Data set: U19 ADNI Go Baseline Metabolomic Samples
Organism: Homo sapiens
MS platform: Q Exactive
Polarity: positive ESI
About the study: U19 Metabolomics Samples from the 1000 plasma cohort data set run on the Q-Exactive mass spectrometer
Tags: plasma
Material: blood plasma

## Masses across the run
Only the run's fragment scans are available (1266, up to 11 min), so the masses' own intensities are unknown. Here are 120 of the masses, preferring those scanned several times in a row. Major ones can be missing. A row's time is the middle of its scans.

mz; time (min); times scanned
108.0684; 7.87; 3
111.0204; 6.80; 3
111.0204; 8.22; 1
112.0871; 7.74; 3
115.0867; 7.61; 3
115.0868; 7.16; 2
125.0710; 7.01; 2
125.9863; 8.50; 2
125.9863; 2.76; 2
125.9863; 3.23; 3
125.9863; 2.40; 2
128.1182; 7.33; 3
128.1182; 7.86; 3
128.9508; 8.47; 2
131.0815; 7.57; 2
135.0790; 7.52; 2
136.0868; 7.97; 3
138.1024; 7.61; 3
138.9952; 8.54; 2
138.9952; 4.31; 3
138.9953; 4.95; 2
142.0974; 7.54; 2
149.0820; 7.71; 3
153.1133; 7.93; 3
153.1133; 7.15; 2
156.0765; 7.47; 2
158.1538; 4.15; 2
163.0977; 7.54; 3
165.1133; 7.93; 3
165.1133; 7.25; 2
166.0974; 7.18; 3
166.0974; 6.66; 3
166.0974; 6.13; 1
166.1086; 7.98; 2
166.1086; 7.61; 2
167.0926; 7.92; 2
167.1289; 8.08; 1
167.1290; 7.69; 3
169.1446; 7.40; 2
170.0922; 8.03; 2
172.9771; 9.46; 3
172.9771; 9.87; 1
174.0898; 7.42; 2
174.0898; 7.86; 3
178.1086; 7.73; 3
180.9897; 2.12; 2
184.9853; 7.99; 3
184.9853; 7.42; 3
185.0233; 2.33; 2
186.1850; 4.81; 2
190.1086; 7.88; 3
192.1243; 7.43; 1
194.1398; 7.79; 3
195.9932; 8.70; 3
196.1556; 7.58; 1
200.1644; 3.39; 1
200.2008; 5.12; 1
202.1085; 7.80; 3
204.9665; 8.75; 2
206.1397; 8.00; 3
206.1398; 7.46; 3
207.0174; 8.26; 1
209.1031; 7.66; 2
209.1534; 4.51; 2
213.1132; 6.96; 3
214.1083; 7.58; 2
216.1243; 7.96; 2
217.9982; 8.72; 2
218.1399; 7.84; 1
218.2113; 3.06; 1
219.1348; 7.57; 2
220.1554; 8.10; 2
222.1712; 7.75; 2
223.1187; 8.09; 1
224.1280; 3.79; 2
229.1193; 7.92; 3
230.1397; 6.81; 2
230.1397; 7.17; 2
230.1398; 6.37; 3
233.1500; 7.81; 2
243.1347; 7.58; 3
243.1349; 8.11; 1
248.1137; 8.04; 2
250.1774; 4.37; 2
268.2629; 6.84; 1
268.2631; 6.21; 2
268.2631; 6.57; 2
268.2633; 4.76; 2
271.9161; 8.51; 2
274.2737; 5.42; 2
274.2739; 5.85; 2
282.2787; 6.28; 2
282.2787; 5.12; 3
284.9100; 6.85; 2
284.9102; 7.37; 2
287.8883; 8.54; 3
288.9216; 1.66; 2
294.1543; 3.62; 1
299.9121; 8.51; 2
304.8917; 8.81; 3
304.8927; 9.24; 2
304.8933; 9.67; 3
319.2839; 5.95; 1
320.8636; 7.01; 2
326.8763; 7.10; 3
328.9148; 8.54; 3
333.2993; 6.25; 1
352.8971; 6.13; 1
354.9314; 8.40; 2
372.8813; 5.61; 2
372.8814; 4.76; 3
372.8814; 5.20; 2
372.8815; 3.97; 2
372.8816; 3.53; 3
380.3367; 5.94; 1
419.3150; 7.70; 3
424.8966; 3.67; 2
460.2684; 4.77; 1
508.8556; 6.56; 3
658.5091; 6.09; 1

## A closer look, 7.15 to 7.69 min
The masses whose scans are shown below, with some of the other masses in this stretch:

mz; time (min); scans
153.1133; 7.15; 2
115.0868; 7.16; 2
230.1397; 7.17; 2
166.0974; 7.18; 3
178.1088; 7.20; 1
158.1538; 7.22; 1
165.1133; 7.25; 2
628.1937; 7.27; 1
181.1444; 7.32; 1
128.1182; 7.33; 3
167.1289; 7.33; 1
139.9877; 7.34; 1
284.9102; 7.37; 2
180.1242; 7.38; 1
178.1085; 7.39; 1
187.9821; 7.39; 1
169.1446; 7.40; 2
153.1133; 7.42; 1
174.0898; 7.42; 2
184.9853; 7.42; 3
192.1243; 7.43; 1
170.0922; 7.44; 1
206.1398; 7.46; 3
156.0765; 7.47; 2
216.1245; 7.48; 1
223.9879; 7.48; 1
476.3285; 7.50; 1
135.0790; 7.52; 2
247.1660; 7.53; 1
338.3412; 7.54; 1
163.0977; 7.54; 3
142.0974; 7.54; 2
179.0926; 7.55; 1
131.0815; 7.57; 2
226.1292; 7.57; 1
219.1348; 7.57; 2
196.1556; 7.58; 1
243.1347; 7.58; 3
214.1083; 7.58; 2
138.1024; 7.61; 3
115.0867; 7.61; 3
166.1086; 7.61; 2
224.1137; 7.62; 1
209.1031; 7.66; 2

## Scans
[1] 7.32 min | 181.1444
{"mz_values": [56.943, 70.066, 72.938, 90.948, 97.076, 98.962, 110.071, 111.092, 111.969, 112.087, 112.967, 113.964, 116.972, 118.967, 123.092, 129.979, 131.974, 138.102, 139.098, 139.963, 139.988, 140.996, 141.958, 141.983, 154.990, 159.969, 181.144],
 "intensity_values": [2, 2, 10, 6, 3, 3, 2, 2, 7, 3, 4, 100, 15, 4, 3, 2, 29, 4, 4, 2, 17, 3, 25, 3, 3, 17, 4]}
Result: Best ion formula, uncertain: C9H17N4+. This spectrum alone may not be enough to confirm it. Some main peaks are unassigned, so the spectrum may be mixed.

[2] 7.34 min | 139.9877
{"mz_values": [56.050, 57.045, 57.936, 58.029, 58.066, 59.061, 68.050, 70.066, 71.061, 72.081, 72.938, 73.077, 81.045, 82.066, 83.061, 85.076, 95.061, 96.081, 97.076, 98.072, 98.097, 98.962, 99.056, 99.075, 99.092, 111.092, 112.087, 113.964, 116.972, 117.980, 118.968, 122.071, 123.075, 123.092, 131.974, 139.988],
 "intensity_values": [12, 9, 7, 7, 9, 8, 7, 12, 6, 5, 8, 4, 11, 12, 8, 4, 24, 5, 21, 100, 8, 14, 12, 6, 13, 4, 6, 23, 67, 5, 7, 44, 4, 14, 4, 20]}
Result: Reads as inorganic or metal-containing ion. This scan alone may not settle the call. Estimated probability 0.78.

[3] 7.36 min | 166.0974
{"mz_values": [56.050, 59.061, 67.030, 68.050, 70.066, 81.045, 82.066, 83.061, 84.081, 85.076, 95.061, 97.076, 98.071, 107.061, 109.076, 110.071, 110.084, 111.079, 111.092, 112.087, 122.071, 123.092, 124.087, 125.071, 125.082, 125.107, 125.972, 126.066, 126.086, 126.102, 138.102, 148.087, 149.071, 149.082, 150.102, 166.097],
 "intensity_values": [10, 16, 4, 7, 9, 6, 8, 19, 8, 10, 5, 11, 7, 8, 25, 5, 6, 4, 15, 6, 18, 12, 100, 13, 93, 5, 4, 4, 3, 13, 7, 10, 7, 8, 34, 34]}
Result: C8H12N3O+; most likely C8H11N3O as [M+H]+. No structure assigned. This scan alone may not settle the call. Estimated probability 0.84.
Assigned peaks: 166.097 = C8H12N3O+ (precursor); 149.071 = C8H9N2O+ loss of NH3; 148.087 = C8H10N3+ loss of H2O; 138.102 = C7H12N3+ loss of CO; 125.071 = C6H9N2O+ loss of C2H3N; 124.087 = C6H10N3+ loss of C2H2O; 123.092 = C7H11N2+ loss of HNCO; 122.071 = C6H8N3+ loss of C2H4O; 112.087 = C5H10N3+ loss of C3H2O; 111.092 = C6H11N2+ loss of C2HNO; 110.071 = C5H8N3+ loss of C3H4O; 109.076 = C6H9N2+ loss of C2H3NO; 107.061 = C6H7N2+ loss of C2H5NO; 98.071 = C4H8N3+ loss of C4H4O; 97.076 = C5H9N2+ loss of C3H3NO; 95.061 = C5H7N2+ loss of C3H5NO; 85.076 = C4H9N2+ loss of C4H3NO; 84.081 = C5H10N+ loss of C3H2N2O; 83.061 = C4H7N2+ loss of C4H5NO; 82.066 = C5H8N+ loss of C3H4N2O; 81.045 = C4H5N2+ loss of C4H7NO; 70.066 = C4H8N+ loss of C4H4N2O; 68.050 = C4H6N+ loss of C4H6N2O; 59.061 = C2H7N2+; 56.050 = C3H6N+
Candidates for C8H11N3O [M+H]+, with the chance of each: 8% N-(2,5-dimethylpyrimidin-4-yl)acetamide, CC(=O)Nc1nc(C)ncc1C (in silico); 4% CC(=O)Nc1cnc(C)nc1C (in silico); 3% CC(=O)Nc1nc(C)cnc1C (in silico); 85% not listed

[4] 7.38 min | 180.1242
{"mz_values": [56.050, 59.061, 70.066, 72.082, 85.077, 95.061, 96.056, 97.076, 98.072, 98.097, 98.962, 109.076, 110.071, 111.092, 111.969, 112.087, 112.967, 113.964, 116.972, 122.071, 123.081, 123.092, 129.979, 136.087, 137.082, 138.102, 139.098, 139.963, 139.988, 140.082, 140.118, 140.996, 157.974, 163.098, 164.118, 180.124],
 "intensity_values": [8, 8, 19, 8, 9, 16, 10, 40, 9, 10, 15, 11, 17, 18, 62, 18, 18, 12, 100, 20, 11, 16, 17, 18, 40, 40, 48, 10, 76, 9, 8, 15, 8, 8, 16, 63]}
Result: Best ion formula, uncertain: C8H14N5+.

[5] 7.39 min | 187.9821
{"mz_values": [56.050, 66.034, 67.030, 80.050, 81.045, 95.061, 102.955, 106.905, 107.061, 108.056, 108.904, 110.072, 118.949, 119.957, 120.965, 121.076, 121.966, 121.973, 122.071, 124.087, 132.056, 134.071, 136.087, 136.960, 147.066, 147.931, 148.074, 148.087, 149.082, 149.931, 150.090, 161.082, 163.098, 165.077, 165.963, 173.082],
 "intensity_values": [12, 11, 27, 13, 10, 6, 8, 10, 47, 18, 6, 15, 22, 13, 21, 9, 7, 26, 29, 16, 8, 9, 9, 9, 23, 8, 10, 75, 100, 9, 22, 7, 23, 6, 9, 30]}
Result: Reads as inorganic or metal-containing ion. This scan alone may not settle the call. Estimated probability 0.78.

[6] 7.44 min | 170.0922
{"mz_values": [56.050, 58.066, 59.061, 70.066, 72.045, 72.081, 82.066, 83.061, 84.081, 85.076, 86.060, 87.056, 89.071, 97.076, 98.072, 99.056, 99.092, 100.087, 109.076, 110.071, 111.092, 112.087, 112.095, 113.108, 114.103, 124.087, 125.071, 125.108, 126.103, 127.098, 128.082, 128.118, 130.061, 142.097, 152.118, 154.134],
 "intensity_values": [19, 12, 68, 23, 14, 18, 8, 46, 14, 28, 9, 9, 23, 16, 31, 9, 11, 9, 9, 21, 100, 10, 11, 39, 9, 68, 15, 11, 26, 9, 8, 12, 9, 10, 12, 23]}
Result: C7H12N3O2+; most likely C7H11N3O2 as [M+H]+. No structure assigned. Estimated probability 0.78.
Assigned peaks: 142.097 = C6H12N3O+ loss of CO; 130.061 = C4H8N3O2+ loss of C3H4; 128.082 = C5H10N3O+ loss of C2H2O; 126.103 = C6H12N3+ loss of CO2; 125.071 = C6H9N2O+ loss of CH3NO; 124.087 = C6H10N3+ loss of CH2O2; 114.103 = C5H12N3+ loss of C2O2; 112.087 = C5H10N3+ loss of C2H2O2; 111.092 = C6H11N2+ loss of CHNO2; 110.071 = C5H8N3+ loss of C2H4O2; 109.076 = C6H9N2+ loss of CH3NO2; 100.087 = C4H10N3+ loss of C3H2O2; 99.092 = C5H11N2+ loss of C2HNO2; 99.056 = C4H7N2O+ loss of C3H5NO; 98.072 = C4H8N3+ loss of C3H4O2; 97.076 = C5H9N2+ loss of C2H3NO2; 89.071 = C3H9N2O+ loss of C4H3NO; 87.056 = C3H7N2O+ loss of C4H5NO; 86.060 = C4H8NO+ loss of C3H4N2O; 85.076 = C4H9N2+ loss of C3H3NO2; 84.081 = C5H10N+ loss of C2H2N2O2; 83.061 = C4H7N2+ loss of C3H5NO2; 82.066 = C5H8N+ loss of C2H4N2O2; 72.081 = C4H10N+ loss of C3H2N2O2; 72.045 = C3H6NO+ loss of C4H6N2O; 70.066 = C4H8N+; 59.061 = C2H7N2+; 58.066 = C3H8N+; 56.050 = C3H6N+
Candidates, with the chance of each: 6% 1-Methyl-L-histidine, Cn1cnc(CC(N)C(=O)O)c1 as [M+H]+; 6% 3-methylhistidine, C[n+]1c[nH]cc1CC(N)C(=O)O as [M+H]+; 4% 2-(1H-imidazol-5-ylmethylamino)propanoic acid, CC(NCc1cnc[nH]1)C(=O)O as [M+H]+; 84% not listed

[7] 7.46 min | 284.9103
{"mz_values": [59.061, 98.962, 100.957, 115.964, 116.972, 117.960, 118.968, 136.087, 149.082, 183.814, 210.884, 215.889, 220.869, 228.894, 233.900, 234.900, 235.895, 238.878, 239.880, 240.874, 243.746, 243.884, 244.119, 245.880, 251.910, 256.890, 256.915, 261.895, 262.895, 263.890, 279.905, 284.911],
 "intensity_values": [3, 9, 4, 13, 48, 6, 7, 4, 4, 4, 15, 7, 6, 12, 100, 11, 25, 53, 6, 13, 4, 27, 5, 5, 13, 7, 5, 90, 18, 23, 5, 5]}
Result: Reads as inorganic or metal-containing ion. Estimated probability 0.80.

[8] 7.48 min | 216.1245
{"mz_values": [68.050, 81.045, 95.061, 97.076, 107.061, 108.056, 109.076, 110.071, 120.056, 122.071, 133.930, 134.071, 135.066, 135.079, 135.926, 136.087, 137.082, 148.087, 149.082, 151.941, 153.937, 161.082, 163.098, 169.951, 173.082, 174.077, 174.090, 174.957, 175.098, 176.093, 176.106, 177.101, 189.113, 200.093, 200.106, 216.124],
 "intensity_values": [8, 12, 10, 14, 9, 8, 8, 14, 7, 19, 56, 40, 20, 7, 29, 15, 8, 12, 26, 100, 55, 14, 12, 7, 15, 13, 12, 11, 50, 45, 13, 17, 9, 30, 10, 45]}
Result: Best ion formula, uncertain: C11H14N5+. This scan alone may not settle the call. Estimated probability 0.77.
Assigned peaks: 216.124 = C11H14N5+ (precursor); 200.106 = C11H12N4+•; 200.093 = C10H10N5+ loss of CH4; 189.113 = C10H13N4+ loss of HCN; 177.101 = C8H11N5+•; 176.106 = C9H12N4+•; 176.093 = C8H10N5+ loss of C3H4; 175.098 = C9H11N4+ loss of C2H3N; 174.090 = C9H10N4+•; 174.077 = C8H8N5+ loss of C3H6; 173.082 = C9H9N4+ loss of C2H5N; 163.098 = C8H11N4+ loss of C3H3N; 161.082 = C8H9N4+ loss of C3H5N; 149.082 = C7H9N4+ loss of C4H5N; 148.087 = C8H10N3+ loss of C3H4N2; 137.082 = C6H9N4+ loss of C5H5N; 136.087 = C7H10N3+ loss of C4H4N2; 135.066 = C6H7N4+ loss of C5H7N; 134.071 = C7H8N3+ loss of C4H6N2; 122.071 = C6H8N3+ loss of C5H6N2; 120.056 = C6H6N3+ loss of C5H8N2; 110.071 = C5H8N3+; 109.076 = C6H9N2+; 108.056 = C5H6N3+; 107.061 = C6H7N2+; 97.076 = C5H9N2+; 95.061 = C5H7N2+; 81.045 = C4H5N2+; 68.050 = C4H6N+

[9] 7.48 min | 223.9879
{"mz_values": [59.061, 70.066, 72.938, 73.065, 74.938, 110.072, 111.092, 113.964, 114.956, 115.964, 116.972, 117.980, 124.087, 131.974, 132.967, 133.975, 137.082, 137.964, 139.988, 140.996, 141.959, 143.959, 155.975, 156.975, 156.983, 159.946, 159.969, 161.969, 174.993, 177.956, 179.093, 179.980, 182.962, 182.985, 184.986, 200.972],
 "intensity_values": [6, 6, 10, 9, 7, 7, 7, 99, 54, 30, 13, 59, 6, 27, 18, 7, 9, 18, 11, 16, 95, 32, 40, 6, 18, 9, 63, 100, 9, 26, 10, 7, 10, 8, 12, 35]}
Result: Reads as inorganic or metal-containing ion. Estimated probability 0.80.

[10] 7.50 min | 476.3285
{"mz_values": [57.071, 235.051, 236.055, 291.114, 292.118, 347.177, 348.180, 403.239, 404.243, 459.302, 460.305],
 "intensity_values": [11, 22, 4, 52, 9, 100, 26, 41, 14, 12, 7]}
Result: [M+NH4]+ of C28H43O3P; best candidate, uncertain: bis(2,4-ditert-butylphenyl) hydrogen phosphite, CC(C)(C)c1ccc(OP(O)Oc2ccc(C(C)(C)C)cc2C(C)(C)C)c(C(C)(C)C)c1. Estimated probability 0.59. Likely class: Benzene and substituted derivatives.
Assigned peaks: 459.302 = C28H44O3P+ loss of NH3; 403.239 = C24H36O3P+ loss of C4H11N; 347.177 = C20H28O3P+; 291.114 = C16H20O3P+; 235.051 = C12H12O3P+; 57.071 = C4H9+
Candidates for C28H43O3P [M+NH4]+, with the chance of each: 59% bis(2,4-ditert-butylphenyl) hydrogen phosphite, CC(C)(C)c1ccc(OP(O)Oc2ccc(C(C)(C)C)cc2C(C)(C)C)c(C(C)(C)C)c1; 41% not listed

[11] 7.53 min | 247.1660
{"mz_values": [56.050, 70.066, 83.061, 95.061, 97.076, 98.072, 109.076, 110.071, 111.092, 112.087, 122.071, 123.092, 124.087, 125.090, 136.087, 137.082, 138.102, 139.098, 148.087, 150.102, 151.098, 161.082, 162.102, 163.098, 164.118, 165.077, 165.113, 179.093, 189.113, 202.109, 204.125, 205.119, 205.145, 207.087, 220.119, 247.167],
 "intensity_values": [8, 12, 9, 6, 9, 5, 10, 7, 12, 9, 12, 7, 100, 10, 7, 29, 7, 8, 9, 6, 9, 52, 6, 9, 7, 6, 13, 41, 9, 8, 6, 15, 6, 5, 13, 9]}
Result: Best ion formula, uncertain: C12H19N6+. Another ion of the same compound would help confirm this. Estimated probability 0.86.
Assigned peaks: 247.167 = C12H19N6+ (precursor); 205.145 = C11H17N4+ loss of CH2N2; 205.119 = C9H13N6+ loss of C3H6; 204.125 = C10H14N5+ loss of C2H5N; 202.109 = C10H12N5+ loss of C2H7N; 189.113 = C10H13N4+ loss of C2H6N2; 165.113 = C8H13N4+ loss of C4H6N2; 164.118 = C9H14N3+ loss of C3H5N3; 163.098 = C8H11N4+ loss of C4H8N2; 162.102 = C9H12N3+ loss of C3H7N3; 161.082 = C8H9N4+ loss of C4H10N2; 151.098 = C7H11N4+ loss of C5H8N2; 150.102 = C8H12N3+ loss of C4H7N3; 148.087 = C8H10N3+ loss of C4H9N3; 139.098 = C6H11N4+; 138.102 = C7H12N3+; 137.082 = C6H9N4+; 136.087 = C7H10N3+; 124.087 = C6H10N3+; 123.092 = C7H11N2+; 122.071 = C6H8N3+; 112.087 = C5H10N3+; 111.092 = C6H11N2+; 110.071 = C5H8N3+; 109.076 = C6H9N2+; 98.072 = C4H8N3+; 97.076 = C5H9N2+; 95.061 = C5H7N2+; 83.061 = C4H7N2+; 70.066 = C4H8N+; 56.050 = C3H6N+

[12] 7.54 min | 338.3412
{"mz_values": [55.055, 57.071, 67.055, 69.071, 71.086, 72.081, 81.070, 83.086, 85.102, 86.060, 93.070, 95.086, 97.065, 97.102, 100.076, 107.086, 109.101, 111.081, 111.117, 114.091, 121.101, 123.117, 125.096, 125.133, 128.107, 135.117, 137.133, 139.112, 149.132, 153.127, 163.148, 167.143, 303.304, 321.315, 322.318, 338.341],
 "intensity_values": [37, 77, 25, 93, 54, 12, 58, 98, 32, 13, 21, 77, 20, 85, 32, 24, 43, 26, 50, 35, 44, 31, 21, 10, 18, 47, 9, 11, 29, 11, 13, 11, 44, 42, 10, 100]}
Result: C22H44NO+; most likely C22H43NO as [M+H]+. No structure assigned. Estimated probability 0.94. Likely class: Fatty Acyls.
Assigned peaks: 338.341 = C22H44NO+ (precursor); 321.315 = C22H41O+ loss of NH3; 303.304 = C22H39+ loss of H2O + NH3; 167.143 = C11H19O+; 163.148 = C12H19+; 153.127 = C10H17O+; 149.132 = C11H17+; 139.112 = C9H15O+; 137.133 = C10H17+; 135.117 = C10H15+; 128.107 = C7H14NO+; 125.133 = C9H17+; 125.096 = C8H13O+; 123.117 = C9H15+; 121.101 = C9H13+; 114.091 = C6H12NO+; 111.117 = C8H15+; 111.081 = C7H11O+; 109.101 = C8H13+; 107.086 = C8H11+; 100.076 = C5H10NO+; 97.102 = C7H13+; 97.065 = C6H9O+; 95.086 = C7H11+; 93.070 = C7H9+; 86.060 = C4H8NO+; 85.102 = C6H13+; 83.086 = C6H11+; 81.070 = C6H9+; 72.081 = C4H10N+; 71.086 = C5H11+; 69.071 = C5H9+; 67.055 = C5H7+; 57.071 = C4H9+; 55.055 = C4H7+

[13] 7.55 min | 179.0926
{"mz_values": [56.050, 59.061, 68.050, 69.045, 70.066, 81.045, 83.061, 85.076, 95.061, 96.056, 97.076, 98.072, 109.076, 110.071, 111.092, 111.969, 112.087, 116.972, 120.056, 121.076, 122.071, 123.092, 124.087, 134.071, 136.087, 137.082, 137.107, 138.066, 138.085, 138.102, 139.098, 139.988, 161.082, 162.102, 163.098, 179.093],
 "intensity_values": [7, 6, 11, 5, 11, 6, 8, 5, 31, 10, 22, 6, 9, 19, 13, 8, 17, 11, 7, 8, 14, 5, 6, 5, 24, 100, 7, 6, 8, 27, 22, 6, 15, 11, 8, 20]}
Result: C8H11N4O+; most likely C8H10N4O as [M+H]+. No structure assigned. Estimated probability 0.83.
Assigned peaks: 179.093 = C8H11N4O+ (precursor); 161.082 = C8H9N4+ loss of H2O; 138.066 = C6H8N3O+ loss of C2H3N; 137.082 = C6H9N4+ loss of C2H2O; 136.087 = C7H10N3+ loss of HNCO; 134.071 = C7H8N3+ loss of CH3NO; 124.087 = C6H10N3+ loss of C2HNO; 123.092 = C7H11N2+ loss of CN2O; 122.071 = C6H8N3+ loss of C2H3NO; 121.076 = C7H9N2+ loss of CH2N2O; 120.056 = C6H6N3+ loss of C2H5NO; 112.087 = C5H10N3+ loss of C3HNO; 111.092 = C6H11N2+ loss of C2N2O; 110.071 = C5H8N3+ loss of C3H3NO; 109.076 = C6H9N2+ loss of C2H2N2O; 98.072 = C4H8N3+ loss of C4H3NO; 97.076 = C5H9N2+ loss of C3H2N2O; 96.056 = C4H6N3+ loss of C4H5NO; 95.061 = C5H7N2+ loss of C3H4N2O; 85.076 = C4H9N2+ loss of C4H2N2O; 83.061 = C4H7N2+ loss of C4H4N2O; 81.045 = C4H5N2+ loss of C4H6N2O; 70.066 = C4H8N+; 69.045 = C3H5N2+; 68.050 = C4H6N+; 59.061 = C2H7N2+; 56.050 = C3H6N+

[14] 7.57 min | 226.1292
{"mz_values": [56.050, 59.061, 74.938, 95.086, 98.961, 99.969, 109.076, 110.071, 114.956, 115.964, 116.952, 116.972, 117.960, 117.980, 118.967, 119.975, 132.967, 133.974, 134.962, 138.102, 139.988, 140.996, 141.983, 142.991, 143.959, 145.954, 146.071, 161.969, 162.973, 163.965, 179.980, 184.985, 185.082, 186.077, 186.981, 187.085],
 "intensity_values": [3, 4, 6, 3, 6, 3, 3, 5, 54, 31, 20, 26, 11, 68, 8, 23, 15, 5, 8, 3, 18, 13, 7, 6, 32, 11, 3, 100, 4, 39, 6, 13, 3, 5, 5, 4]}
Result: Best ion formula, uncertain: C9H16N5O2+. Another ion of the same compound would help confirm this. Some main peaks are unassigned, so the spectrum may be mixed.

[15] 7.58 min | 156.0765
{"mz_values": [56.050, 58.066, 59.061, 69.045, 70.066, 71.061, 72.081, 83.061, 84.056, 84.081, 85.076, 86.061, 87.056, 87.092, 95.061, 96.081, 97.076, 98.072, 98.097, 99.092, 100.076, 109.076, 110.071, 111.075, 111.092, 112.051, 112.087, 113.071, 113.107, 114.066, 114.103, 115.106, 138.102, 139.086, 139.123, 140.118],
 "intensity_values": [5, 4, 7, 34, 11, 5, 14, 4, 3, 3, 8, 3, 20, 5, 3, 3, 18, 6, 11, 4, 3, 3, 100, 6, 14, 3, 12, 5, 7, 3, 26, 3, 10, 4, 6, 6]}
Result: [M+H]+ of C6H9N3O2; best candidate, uncertain: histidine, NC(Cc1c[nH]cn1)C(=O)O. Estimated probability 0.63.
Assigned peaks: 113.071 = C5H9N2O+ loss of HNCO; 112.087 = C5H10N3+ loss of CO2; 110.071 = C5H8N3+ loss of CH2O2; 98.072 = C4H8N3+ loss of C2H2O2; 97.076 = C5H9N2+ loss of CHNO2; 87.056 = C3H7N2O+ loss of C3H3NO; 85.076 = C4H9N2+ loss of C2HNO2; 83.061 = C4H7N2+ loss of C2H3NO2; 72.081 = C4H10N+ loss of C2N2O2; 71.061 = C3H7N2+ loss of C3H3NO2; 70.066 = C4H8N+ loss of C2H2N2O2; 69.045 = C3H5N2+ loss of C3H5NO2; 59.061 = C2H7N2+ loss of C4H3NO2; 58.066 = C3H8N+ loss of C3H2N2O2; 56.050 = C3H6N+
Candidates for C6H9N3O2 [M+H]+, with the chance of each: 63% histidine, NC(Cc1c[nH]cn1)C(=O)O; 37% not listed

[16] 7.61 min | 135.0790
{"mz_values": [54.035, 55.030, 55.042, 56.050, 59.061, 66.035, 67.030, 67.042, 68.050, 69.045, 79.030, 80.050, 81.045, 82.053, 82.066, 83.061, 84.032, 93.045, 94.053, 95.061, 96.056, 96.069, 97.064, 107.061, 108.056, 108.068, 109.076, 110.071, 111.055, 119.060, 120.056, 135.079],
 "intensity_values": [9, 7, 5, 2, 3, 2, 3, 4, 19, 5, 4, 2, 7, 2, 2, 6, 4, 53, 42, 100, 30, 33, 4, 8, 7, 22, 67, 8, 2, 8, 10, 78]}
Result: Losses from the precursor: HCN to 108.068. By mass alone: 120.056 C6H6N3+, 119.060 C7H7N2+, 108.056 C5H6N3+, 107.061 C6H7N2+, 96.056 C4H6N3+, 95.061 C5H7N2+, 93.045 C5H5N2+, 83.061 C4H7N2+, 81.045 C4H5N2+, 69.045 C3H5N2+, 68.050 C4H6N+. No formula scored well. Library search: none.

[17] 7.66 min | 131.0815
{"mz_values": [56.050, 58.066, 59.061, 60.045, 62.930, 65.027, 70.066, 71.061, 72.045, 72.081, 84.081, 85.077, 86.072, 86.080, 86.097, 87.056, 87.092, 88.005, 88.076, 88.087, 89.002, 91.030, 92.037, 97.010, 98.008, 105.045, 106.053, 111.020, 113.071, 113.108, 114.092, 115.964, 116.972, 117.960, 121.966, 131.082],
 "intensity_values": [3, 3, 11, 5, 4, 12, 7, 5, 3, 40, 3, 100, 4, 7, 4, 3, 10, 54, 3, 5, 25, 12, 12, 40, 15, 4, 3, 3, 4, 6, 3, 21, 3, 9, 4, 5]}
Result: C5H11N2O2+; most likely C5H10N2O2 as [M+H]+. No structure assigned.

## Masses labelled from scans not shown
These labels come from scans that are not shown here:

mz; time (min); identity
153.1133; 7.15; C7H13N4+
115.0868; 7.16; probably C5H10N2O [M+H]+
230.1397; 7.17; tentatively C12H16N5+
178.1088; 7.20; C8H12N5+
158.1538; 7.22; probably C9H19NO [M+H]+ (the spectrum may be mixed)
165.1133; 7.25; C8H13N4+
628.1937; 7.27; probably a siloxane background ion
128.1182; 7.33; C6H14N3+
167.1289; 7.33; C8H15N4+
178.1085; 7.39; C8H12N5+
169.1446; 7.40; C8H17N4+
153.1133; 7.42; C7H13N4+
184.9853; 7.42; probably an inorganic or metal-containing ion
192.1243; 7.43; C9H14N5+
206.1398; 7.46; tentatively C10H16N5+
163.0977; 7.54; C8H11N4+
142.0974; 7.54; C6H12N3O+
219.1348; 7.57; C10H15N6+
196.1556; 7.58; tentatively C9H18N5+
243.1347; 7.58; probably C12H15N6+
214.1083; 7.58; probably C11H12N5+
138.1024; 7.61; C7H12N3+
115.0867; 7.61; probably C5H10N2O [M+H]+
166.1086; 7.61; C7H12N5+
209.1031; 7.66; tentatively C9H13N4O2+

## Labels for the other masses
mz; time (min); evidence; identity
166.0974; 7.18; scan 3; probably C8H11N3O [M+H]+
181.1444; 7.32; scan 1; tentatively C9H17N4+ (the spectrum may be mixed)
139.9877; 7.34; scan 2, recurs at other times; probably an inorganic or metal-containing ion (perhaps background, or a peak's tail)
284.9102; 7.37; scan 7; probably an inorganic or metal-containing ion
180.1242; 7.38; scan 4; tentatively C8H14N5+
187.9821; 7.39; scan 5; probably an inorganic or metal-containing ion
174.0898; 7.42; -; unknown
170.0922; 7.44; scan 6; probably C7H11N3O2 [M+H]+
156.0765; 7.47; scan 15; tentatively histidine, C6H9N3O2 [M+H]+
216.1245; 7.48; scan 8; tentatively C11H14N5+
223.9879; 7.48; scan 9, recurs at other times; probably an inorganic or metal-containing ion (perhaps background, or a peak's tail)
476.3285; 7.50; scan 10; tentatively bis(2,4-ditert-butylphenyl) hydrogen phosphite, C28H43O3P [M+NH4]+, usually a lab contaminant
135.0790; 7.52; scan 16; unknown
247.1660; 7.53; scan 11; tentatively C12H19N6+
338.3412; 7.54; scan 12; probably C22H43NO [M+H]+
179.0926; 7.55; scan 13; probably C8H10N4O [M+H]+
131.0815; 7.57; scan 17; probably C5H10N2O2 [M+H]+
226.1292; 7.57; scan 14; tentatively C9H16N5O2+ (the spectrum may be mixed)
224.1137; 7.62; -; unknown